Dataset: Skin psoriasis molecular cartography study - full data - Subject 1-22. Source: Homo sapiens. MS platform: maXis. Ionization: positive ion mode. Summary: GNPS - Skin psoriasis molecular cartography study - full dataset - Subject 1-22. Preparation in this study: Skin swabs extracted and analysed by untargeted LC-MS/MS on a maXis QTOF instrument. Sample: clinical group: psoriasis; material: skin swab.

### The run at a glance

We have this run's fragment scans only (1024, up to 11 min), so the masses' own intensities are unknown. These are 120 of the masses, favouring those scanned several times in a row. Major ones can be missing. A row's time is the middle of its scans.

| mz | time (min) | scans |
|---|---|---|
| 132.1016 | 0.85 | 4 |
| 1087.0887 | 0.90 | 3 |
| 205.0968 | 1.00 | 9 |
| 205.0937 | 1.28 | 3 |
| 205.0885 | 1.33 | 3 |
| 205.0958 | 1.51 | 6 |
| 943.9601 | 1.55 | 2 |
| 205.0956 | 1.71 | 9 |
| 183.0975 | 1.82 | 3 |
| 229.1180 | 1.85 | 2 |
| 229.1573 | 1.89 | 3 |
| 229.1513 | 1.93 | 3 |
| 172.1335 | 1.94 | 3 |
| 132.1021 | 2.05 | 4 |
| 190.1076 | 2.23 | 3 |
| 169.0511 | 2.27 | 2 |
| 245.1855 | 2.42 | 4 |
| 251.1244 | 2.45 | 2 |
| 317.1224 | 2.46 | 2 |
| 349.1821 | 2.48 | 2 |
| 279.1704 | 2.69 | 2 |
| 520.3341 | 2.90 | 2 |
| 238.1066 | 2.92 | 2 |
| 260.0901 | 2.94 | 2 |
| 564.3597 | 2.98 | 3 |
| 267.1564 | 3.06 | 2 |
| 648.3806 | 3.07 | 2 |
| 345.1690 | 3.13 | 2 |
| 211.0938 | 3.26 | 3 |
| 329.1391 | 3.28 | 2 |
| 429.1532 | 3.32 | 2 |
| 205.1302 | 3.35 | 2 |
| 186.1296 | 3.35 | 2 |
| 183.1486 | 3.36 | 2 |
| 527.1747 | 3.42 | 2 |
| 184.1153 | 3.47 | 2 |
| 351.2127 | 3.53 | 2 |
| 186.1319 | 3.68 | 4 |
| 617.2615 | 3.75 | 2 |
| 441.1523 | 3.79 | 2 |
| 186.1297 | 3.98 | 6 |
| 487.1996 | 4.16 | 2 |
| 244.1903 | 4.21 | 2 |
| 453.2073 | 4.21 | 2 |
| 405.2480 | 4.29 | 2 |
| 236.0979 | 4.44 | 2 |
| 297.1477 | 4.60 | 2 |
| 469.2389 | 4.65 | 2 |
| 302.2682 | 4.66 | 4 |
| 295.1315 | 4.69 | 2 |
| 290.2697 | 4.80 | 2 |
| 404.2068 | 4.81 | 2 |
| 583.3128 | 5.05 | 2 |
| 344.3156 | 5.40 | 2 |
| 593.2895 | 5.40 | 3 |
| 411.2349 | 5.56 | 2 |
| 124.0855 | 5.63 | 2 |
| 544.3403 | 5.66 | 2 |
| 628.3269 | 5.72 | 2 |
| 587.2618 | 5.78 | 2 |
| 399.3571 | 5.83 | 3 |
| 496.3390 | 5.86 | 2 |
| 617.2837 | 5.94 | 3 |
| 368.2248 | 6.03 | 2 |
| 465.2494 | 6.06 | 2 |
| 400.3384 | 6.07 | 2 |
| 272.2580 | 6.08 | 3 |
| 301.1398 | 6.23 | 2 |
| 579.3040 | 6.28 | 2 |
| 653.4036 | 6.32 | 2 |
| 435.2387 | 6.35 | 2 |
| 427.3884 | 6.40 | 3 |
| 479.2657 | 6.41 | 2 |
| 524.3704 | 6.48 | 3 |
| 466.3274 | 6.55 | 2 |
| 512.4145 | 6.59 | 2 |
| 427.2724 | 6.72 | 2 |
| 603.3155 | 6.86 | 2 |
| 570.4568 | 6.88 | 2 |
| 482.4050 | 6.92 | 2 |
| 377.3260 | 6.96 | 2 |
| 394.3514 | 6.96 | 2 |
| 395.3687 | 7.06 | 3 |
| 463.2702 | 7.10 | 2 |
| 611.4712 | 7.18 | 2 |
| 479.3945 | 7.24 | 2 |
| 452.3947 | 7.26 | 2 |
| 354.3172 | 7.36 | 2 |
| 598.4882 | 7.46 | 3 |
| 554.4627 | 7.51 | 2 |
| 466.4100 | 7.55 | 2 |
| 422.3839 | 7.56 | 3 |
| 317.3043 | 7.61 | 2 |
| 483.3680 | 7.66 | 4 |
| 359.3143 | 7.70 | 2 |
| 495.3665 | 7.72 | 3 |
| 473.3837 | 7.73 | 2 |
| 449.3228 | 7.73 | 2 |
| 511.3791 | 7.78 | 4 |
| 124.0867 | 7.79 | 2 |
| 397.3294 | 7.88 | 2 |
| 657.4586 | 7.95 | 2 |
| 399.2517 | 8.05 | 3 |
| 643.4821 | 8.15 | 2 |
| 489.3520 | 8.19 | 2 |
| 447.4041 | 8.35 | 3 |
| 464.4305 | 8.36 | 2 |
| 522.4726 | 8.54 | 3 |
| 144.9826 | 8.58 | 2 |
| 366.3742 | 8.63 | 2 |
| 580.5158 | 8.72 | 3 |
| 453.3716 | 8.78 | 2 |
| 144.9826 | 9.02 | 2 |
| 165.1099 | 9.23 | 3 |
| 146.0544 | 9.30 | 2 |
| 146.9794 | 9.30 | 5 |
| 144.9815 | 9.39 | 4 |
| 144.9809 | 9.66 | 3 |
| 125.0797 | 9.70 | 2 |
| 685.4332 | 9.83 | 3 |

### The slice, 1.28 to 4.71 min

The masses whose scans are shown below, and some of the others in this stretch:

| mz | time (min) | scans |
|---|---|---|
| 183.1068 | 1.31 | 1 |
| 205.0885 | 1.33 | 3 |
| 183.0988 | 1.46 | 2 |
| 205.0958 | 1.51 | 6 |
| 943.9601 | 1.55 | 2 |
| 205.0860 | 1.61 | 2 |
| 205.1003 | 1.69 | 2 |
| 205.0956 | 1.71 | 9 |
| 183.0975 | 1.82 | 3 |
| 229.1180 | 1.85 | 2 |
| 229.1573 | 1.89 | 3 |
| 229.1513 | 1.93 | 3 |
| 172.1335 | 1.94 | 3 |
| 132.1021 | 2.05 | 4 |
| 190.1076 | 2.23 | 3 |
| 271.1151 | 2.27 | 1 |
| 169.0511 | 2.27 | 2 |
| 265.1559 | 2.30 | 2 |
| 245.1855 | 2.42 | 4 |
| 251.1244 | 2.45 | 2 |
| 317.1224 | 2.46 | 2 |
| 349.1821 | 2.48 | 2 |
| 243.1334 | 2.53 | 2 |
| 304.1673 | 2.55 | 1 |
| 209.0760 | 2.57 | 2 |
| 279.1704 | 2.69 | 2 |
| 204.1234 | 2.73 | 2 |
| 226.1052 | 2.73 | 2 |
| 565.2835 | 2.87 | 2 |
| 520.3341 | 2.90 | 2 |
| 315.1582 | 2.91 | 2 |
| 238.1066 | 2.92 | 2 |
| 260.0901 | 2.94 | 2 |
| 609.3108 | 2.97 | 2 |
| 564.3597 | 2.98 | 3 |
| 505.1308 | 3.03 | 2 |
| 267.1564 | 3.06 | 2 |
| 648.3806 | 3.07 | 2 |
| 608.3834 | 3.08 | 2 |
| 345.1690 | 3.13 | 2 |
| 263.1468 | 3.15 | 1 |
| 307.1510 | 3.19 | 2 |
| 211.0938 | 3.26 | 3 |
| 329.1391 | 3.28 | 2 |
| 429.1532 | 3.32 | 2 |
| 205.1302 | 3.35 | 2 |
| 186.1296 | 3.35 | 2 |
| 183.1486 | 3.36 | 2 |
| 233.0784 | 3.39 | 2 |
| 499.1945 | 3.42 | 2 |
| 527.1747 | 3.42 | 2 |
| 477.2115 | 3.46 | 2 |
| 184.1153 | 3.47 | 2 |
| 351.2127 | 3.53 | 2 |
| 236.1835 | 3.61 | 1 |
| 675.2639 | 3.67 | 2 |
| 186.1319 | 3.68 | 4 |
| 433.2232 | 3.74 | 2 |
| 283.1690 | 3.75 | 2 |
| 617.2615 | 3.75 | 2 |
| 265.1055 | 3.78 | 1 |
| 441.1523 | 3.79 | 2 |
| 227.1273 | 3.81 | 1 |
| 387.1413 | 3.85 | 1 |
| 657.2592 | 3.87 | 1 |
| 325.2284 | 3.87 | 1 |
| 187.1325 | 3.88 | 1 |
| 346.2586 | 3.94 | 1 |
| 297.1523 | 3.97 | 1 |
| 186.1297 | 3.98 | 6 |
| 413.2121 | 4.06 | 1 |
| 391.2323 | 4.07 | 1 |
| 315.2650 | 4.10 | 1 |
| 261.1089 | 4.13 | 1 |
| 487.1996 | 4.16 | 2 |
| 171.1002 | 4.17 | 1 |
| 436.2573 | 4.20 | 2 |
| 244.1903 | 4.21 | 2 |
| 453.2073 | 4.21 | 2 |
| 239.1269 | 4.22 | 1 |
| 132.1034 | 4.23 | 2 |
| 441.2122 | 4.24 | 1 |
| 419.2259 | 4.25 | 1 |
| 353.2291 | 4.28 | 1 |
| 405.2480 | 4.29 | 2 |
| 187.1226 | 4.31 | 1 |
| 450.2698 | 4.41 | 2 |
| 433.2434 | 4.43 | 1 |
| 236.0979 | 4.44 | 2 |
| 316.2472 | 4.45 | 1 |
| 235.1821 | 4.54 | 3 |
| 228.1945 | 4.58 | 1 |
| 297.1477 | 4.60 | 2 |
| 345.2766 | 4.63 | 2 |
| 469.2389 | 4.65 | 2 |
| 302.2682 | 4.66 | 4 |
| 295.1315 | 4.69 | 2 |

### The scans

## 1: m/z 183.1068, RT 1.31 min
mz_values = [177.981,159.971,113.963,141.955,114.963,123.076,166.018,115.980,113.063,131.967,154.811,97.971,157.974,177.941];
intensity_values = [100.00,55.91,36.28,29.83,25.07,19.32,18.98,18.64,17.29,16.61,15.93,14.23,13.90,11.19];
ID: Reads as inorganic or metal-containing ion. A better scan would help confirm this.

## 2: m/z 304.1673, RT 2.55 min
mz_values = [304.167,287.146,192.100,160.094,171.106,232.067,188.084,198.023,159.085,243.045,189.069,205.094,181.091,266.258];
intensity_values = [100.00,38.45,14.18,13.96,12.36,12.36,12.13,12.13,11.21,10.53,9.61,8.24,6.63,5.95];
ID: Ion formula probably C16H22N3O3+. A better scan would help confirm this. Much of the strong signal is not assigned to this ion.

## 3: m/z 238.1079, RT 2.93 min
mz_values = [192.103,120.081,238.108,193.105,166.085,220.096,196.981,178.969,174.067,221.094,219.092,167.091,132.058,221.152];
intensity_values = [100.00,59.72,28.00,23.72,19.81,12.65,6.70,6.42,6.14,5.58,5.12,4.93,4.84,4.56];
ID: [M+H]+ of C12H15NO4; best candidate, uncertain: N-lactoyl-phenylalanine, CC(O)C(=O)NC(Cc1ccccc1)C(=O)O. Likely class: Carboxylic acids and derivatives.
Candidates for C12H15NO4 [M+H]+, with the chance of each: N-lactoyl-phenylalanine, CC(O)C(=O)NC(Cc1ccccc1)C(=O)O 60%; 3-hydroxypropionyl phenylalanine, O=C(CCO)NC(Cc1ccccc1)C(=O)O 7%; something else 33%
Assigned peaks: 120.081 C8H10N+; 166.085 C9H12NO2+; 192.103 C11H14NO2+; 220.096 C12H14NO3+; 238.108 precursor

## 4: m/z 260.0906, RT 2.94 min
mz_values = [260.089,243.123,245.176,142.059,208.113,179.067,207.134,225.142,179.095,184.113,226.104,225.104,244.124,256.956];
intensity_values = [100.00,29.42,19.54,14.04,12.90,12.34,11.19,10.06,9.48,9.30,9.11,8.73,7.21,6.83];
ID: Comes out with scan 3, and together they fit one molecule, C12H15NO4, as [M+H]+ there and [M+Na]+ here. The ion is then C12H15NNaO4+.

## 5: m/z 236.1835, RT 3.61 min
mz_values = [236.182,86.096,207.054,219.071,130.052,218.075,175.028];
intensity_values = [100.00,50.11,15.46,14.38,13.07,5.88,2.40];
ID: C14H23N2O+; most likely C14H22N2O as [M+H]+. No structure assigned. What was isolated is the M+1 isotope of that ion.

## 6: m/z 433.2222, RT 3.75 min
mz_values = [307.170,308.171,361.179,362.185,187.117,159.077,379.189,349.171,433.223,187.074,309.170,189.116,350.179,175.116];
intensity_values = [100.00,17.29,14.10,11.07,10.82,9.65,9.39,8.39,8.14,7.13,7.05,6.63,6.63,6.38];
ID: Ion formula probably C24H33O7+. A better scan would help confirm this.
Candidates for C24H32O7 [M+H]+, with the chance of each: CCOC(=O)OC1(C(=O)CO)CCC2C3CCC4=CC(=O)C=CC4(C)C3C(O)CC21C 14%; CCOC(=O)OCC(=O)C1(O)CCC2C3CCC4=CC(=O)C=CC4(C)C3C(O)CC21C 3%; something else 83%
Assigned peaks: 187.074 C12H11O2+; 307.170 C21H23O2+; 309.170 C17H25O5+; 361.179 C24H25O3+; 362.185 C24H26O3+•; 379.189 C24H27O4+

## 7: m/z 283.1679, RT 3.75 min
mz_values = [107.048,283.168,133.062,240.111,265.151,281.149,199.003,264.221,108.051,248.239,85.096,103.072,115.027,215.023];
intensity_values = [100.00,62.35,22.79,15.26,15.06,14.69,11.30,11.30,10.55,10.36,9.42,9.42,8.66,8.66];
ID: Composition C19H23O2+; not identified further. A better scan would help confirm this.

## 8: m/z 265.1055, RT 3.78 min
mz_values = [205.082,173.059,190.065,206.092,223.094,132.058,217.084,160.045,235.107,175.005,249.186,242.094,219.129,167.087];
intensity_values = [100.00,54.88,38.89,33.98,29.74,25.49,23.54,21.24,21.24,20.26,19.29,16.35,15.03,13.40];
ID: Composition C14H17O5+; not identified further. A better scan would help confirm this. Much of the strong signal is not assigned to this ion.

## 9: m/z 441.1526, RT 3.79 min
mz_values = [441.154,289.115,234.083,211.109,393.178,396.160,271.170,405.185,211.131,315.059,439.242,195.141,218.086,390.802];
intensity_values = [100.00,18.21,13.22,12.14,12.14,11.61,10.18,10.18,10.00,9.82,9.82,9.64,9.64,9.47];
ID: Ion formula probably C22H26NaO8+. A better scan would help confirm this.

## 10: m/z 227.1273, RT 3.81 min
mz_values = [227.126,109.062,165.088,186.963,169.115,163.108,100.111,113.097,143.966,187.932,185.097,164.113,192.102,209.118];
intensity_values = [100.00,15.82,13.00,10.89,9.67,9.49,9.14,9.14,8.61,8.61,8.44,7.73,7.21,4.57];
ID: Composition C12H19O4+; not identified further. A better scan would help confirm this.

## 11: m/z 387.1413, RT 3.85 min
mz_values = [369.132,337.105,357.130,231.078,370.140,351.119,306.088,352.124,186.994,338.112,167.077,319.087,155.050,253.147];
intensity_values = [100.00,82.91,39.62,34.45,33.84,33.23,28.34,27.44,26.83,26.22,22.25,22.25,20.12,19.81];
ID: Ion formula probably C21H23O7+. A better scan would help confirm this.

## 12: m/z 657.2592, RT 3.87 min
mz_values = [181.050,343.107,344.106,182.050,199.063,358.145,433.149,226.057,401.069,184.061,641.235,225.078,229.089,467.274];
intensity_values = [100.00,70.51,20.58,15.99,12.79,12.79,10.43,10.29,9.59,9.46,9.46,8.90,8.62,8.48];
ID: Ion formula probably C34H41O13+. A better scan would help confirm this.
Assigned peaks: 181.050 C9H9O4+; 344.106 C22H16O4+•; 401.069 C16H17O12+; 433.149 C22H25O9+

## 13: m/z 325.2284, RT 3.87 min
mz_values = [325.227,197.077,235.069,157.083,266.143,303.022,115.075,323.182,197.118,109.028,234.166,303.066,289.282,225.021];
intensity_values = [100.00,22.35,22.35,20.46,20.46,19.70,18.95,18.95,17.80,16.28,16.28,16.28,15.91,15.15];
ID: Composition C21H29N2O+; not identified further. A better scan would help confirm this. Much of the strong signal is not assigned to this ion.

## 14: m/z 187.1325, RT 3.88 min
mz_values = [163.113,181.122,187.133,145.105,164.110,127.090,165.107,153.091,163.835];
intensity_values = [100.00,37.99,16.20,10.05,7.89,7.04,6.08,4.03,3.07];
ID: Composition C10H19O3+; not identified further. A better scan would help confirm this. Much of the strong signal is not assigned to this ion.

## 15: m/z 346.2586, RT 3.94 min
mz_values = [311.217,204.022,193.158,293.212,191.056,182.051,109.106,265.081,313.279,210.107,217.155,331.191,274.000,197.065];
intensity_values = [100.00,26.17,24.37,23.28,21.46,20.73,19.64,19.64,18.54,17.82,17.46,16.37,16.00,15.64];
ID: Ion formula probably C18H36NO5+. A better scan would help confirm this. Much of the strong signal is not assigned to this ion.

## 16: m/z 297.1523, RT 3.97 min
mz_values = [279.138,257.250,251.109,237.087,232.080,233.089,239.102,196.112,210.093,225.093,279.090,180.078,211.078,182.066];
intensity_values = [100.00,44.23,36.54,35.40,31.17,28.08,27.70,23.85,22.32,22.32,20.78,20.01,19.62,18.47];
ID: Mass differences fit C2H6O to 251.109. No confident formula. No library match.

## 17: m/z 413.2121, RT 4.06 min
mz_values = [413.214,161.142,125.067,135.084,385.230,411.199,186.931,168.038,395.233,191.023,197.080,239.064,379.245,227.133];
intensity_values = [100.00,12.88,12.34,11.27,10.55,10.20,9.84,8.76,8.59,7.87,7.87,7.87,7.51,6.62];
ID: Composition C15H30N6NaO6+; not identified further. Another ion of the same compound would help confirm this.

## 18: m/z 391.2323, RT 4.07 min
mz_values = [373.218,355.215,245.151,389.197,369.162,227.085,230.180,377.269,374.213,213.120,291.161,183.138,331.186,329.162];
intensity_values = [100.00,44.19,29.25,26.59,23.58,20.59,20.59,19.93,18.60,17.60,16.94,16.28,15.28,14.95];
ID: Composition C19H35O8+; not identified further. A better scan would help confirm this.

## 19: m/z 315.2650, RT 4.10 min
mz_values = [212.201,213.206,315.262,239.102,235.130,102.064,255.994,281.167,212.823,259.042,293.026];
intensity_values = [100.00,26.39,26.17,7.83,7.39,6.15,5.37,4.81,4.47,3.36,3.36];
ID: Ion formula probably C17H35N2O3+. A better scan would help confirm this.
Assigned peaks: 212.201 C13H26NO+; 315.262 precursor

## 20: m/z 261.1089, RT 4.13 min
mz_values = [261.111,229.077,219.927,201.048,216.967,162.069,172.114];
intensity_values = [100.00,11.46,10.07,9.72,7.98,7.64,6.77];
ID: Ion formula probably C13H18NaO4+. A better scan would help confirm this.

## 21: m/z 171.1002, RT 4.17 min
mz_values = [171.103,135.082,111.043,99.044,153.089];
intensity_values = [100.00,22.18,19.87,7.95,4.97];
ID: Ion formula probably C9H15O3+.
Candidates for C9H14O3 [M+H]+, with the chance of each: 1,7-dioxaspiro[5.5]undec-3-en-5-ol, OC1C=CCOC12CCCCO2 28%; something else 72%
Assigned peaks: 99.044 C5H7O2+; 111.043 C6H7O2+; 171.103 precursor

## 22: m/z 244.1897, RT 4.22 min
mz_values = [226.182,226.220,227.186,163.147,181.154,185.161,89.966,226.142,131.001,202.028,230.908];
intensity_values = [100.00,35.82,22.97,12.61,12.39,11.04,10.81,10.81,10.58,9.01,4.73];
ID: Composition C13H26NO3+; not identified further. A better scan would help confirm this.

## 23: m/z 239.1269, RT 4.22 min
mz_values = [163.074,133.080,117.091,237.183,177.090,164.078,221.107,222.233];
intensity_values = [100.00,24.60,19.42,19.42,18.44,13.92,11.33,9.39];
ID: Ion formula probably C13H19O4+.
Assigned peaks: 117.091 C6H13O2+; 163.074 C10H11O2+; 177.090 C11H13O2+

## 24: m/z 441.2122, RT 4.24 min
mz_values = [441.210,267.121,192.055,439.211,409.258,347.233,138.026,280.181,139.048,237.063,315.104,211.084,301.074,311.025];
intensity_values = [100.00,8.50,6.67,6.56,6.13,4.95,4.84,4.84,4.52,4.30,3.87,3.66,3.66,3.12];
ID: Ion formula probably C20H34NaO9+. Another ion of the same compound would help confirm this.

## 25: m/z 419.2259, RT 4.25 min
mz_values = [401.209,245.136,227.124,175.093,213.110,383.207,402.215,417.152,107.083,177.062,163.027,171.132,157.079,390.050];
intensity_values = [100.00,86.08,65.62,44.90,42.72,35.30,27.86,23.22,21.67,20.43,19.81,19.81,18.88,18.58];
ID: Ion formula probably C20H35O9+. A better scan would help confirm this. Much of the strong signal is not assigned to this ion.

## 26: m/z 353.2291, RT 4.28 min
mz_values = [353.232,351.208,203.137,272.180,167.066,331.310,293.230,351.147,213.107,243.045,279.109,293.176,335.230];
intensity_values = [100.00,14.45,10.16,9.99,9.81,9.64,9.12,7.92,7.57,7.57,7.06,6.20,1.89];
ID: Ion formula probably C20H33O5+. A better scan would help confirm this.

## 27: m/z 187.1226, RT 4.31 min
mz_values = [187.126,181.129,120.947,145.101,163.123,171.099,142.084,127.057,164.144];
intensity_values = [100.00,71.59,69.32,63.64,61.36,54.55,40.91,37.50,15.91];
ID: Fragments with one fitting formula: 145.101 C11H13+. No confident formula. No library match.

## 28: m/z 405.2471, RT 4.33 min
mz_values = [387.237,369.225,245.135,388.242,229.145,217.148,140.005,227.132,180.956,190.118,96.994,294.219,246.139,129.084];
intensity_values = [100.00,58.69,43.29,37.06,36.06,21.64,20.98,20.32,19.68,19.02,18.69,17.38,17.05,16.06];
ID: Ion formula probably C21H35F2O5+. A better scan would help confirm this.

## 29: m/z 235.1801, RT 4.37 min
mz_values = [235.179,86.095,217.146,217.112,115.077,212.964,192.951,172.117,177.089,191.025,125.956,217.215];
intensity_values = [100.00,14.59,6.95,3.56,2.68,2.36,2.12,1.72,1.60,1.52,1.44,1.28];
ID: C14H23N2O+; most likely C14H22N2O as [M+H]+. No structure assigned. Likely class: Benzene and substituted derivatives.
Assigned peaks: 86.095 C5H12N+; 217.146 C14H19NO+•; 235.179 precursor

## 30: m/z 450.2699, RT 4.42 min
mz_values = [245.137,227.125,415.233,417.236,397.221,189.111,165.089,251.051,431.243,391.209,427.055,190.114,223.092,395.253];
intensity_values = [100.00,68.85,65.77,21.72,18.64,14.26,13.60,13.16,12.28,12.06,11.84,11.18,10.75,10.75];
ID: Ion formula probably C21H40NO9+.
Assigned peaks: 189.111 C9H17O4+; 245.137 C12H21O5+; 397.221 C21H33O7+; 415.233 C21H35O8+

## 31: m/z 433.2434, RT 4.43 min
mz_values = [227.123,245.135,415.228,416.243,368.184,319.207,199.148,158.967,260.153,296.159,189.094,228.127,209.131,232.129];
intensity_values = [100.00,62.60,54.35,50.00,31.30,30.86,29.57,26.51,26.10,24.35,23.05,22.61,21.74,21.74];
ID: Ion formula probably C21H37O9+. Much of the strong signal is not assigned to this ion.

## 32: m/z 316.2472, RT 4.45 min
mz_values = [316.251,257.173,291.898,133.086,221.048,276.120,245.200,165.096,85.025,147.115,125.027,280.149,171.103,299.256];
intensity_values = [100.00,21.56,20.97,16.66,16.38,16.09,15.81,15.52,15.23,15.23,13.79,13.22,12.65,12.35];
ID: Ion formula probably C17H34NO4+.

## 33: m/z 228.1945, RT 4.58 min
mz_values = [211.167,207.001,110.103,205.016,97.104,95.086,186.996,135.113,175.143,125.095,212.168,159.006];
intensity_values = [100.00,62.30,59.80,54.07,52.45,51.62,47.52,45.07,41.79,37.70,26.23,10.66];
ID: Mass differences fit NH3 to 211.167. Fragments with one fitting formula: 95.086 C7H11+. No confident formula. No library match.

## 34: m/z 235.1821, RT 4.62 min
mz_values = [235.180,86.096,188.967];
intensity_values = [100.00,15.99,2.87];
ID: C14H23N2O+; most likely C14H22N2O as [M+H]+. No structure assigned. A better scan would help confirm this.
Assigned peaks: 86.096 C5H12N+; 235.180 precursor

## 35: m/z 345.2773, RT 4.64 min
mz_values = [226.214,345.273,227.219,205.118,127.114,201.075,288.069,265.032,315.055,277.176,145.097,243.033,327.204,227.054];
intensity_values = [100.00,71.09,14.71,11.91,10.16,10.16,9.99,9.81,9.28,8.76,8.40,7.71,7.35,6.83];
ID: Ion formula probably C18H37N2O4+. A better scan would help confirm this.

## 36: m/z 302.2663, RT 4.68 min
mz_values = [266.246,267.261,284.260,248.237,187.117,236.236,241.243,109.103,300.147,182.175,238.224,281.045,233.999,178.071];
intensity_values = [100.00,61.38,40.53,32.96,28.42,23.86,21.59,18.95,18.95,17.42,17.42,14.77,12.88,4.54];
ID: Ion formula probably C17H36NO3+. A better scan would help confirm this.

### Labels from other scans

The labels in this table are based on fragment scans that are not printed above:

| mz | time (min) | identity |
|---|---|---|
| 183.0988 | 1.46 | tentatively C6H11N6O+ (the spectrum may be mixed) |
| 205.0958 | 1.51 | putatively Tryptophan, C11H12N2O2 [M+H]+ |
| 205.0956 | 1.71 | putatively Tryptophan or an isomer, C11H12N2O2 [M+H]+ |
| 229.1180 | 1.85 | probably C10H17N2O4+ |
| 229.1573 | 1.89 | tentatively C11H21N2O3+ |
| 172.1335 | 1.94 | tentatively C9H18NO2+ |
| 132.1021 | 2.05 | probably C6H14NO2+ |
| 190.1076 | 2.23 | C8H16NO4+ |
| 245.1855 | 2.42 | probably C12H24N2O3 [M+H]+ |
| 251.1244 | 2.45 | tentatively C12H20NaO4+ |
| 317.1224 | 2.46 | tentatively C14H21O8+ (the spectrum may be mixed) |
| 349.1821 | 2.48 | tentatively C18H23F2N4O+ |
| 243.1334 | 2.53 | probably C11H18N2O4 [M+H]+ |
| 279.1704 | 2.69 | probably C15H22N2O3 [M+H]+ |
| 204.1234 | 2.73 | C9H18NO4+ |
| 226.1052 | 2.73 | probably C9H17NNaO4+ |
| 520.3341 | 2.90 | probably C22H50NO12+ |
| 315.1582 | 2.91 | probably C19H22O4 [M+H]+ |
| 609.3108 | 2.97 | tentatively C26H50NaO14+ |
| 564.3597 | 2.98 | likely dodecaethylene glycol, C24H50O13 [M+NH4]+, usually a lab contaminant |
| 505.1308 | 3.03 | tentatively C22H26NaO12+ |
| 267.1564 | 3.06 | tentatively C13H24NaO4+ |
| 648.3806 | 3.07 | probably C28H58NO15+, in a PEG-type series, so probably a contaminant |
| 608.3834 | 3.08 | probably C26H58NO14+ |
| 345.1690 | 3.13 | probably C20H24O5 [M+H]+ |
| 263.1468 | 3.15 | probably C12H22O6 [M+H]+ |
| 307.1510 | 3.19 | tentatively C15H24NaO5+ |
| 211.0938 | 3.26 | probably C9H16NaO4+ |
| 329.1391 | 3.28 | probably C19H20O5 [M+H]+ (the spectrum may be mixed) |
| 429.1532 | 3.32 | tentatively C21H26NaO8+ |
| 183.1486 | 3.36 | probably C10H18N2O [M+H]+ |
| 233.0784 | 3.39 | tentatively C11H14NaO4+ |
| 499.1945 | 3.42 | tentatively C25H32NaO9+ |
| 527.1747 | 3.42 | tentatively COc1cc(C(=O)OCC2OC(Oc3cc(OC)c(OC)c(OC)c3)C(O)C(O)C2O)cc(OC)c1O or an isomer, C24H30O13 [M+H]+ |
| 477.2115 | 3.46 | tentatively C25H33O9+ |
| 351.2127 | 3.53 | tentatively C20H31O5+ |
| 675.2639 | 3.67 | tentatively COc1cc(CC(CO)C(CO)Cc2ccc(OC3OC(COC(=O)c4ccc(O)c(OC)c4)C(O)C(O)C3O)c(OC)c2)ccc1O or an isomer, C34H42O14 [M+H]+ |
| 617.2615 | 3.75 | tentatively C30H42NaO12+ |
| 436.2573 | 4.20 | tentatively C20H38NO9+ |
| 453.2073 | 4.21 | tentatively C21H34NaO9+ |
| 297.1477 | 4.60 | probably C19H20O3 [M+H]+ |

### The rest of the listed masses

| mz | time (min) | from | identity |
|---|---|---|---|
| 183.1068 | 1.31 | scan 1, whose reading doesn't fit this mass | no label |
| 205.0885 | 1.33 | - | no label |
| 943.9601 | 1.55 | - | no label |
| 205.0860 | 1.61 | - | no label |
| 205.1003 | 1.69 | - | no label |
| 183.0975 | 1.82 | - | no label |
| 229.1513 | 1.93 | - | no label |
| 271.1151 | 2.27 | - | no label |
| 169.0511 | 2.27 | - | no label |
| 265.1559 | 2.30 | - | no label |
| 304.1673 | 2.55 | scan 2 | tentatively C16H22N3O3+ (the spectrum may be mixed) |
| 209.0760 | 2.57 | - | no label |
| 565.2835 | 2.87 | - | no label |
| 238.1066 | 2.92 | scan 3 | tentatively N-lactoyl-phenylalanine, C12H15NO4 [M+H]+ |
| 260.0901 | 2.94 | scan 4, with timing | probably [M+Na]+ of the molecule that gives 238.1066 (tentatively N-lactoyl-phenylalanine) |
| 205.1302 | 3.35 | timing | probably [M+Na]+ of the molecule that gives 183.1486 (C10H18N2O) |
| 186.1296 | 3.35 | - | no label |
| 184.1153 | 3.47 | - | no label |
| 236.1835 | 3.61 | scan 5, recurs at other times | perhaps an isotope peak of C14H23N2O+ (perhaps background, or a peak's tail) |
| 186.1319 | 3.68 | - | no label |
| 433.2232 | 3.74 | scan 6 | tentatively C24H33O7+ |
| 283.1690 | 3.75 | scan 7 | probably C19H23O2+ |
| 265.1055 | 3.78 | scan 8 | probably C14H17O5+ (the spectrum may be mixed) |
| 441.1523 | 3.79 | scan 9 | tentatively C22H26NaO8+ |
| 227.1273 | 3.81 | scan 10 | probably C12H19O4+ |
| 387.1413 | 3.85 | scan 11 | tentatively C21H23O7+ |
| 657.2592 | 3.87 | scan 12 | tentatively C34H41O13+ |
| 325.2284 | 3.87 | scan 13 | probably C21H29N2O+ (the spectrum may be mixed) |
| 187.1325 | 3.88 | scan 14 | probably C10H19O3+ (the spectrum may be mixed) |
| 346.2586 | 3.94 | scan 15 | tentatively C18H36NO5+ (the spectrum may be mixed) |
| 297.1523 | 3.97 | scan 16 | no label |
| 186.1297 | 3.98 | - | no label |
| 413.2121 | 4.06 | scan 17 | probably C15H30N6NaO6+ |
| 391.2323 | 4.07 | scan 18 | probably C19H35O8+ |
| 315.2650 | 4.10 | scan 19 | tentatively C17H35N2O3+ |
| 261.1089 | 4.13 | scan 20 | tentatively C13H18NaO4+ |
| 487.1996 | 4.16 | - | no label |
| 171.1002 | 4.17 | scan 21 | tentatively C9H15O3+ |
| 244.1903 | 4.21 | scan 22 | probably C13H26NO3+ |
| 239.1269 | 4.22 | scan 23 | tentatively C13H19O4+ |
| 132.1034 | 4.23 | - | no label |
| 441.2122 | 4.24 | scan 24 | tentatively C20H34NaO9+ |
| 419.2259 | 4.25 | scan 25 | tentatively C20H35O9+ (the spectrum may be mixed) |
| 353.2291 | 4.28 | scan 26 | tentatively C20H33O5+ |
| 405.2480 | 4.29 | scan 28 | tentatively C21H35F2O5+ |
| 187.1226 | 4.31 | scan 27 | no label |
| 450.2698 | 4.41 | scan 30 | tentatively C21H40NO9+ |
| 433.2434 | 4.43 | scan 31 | tentatively C21H37O9+ (the spectrum may be mixed) |
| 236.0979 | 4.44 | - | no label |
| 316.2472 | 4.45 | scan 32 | tentatively C17H34NO4+ |
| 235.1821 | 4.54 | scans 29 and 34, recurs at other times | probably C14H22N2O [M+H]+ (perhaps background, or a peak's tail) |
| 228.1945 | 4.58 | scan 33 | no label |
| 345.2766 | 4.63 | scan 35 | tentatively C18H37N2O4+ |
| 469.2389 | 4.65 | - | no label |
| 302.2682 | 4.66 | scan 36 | tentatively C17H36NO3+ |
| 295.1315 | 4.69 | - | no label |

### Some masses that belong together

- At 2.92 min, 2 masses probably come from one molecule, tentatively N-lactoyl-phenylalanine (C12H15NO4): 238.1066 [M+H]+ and 260.0901 [M+Na]+.
- At 3.36 min, 2 masses probably come from one molecule, C10H18N2O: 183.1486 [M+H]+ and 205.1302 [M+Na]+.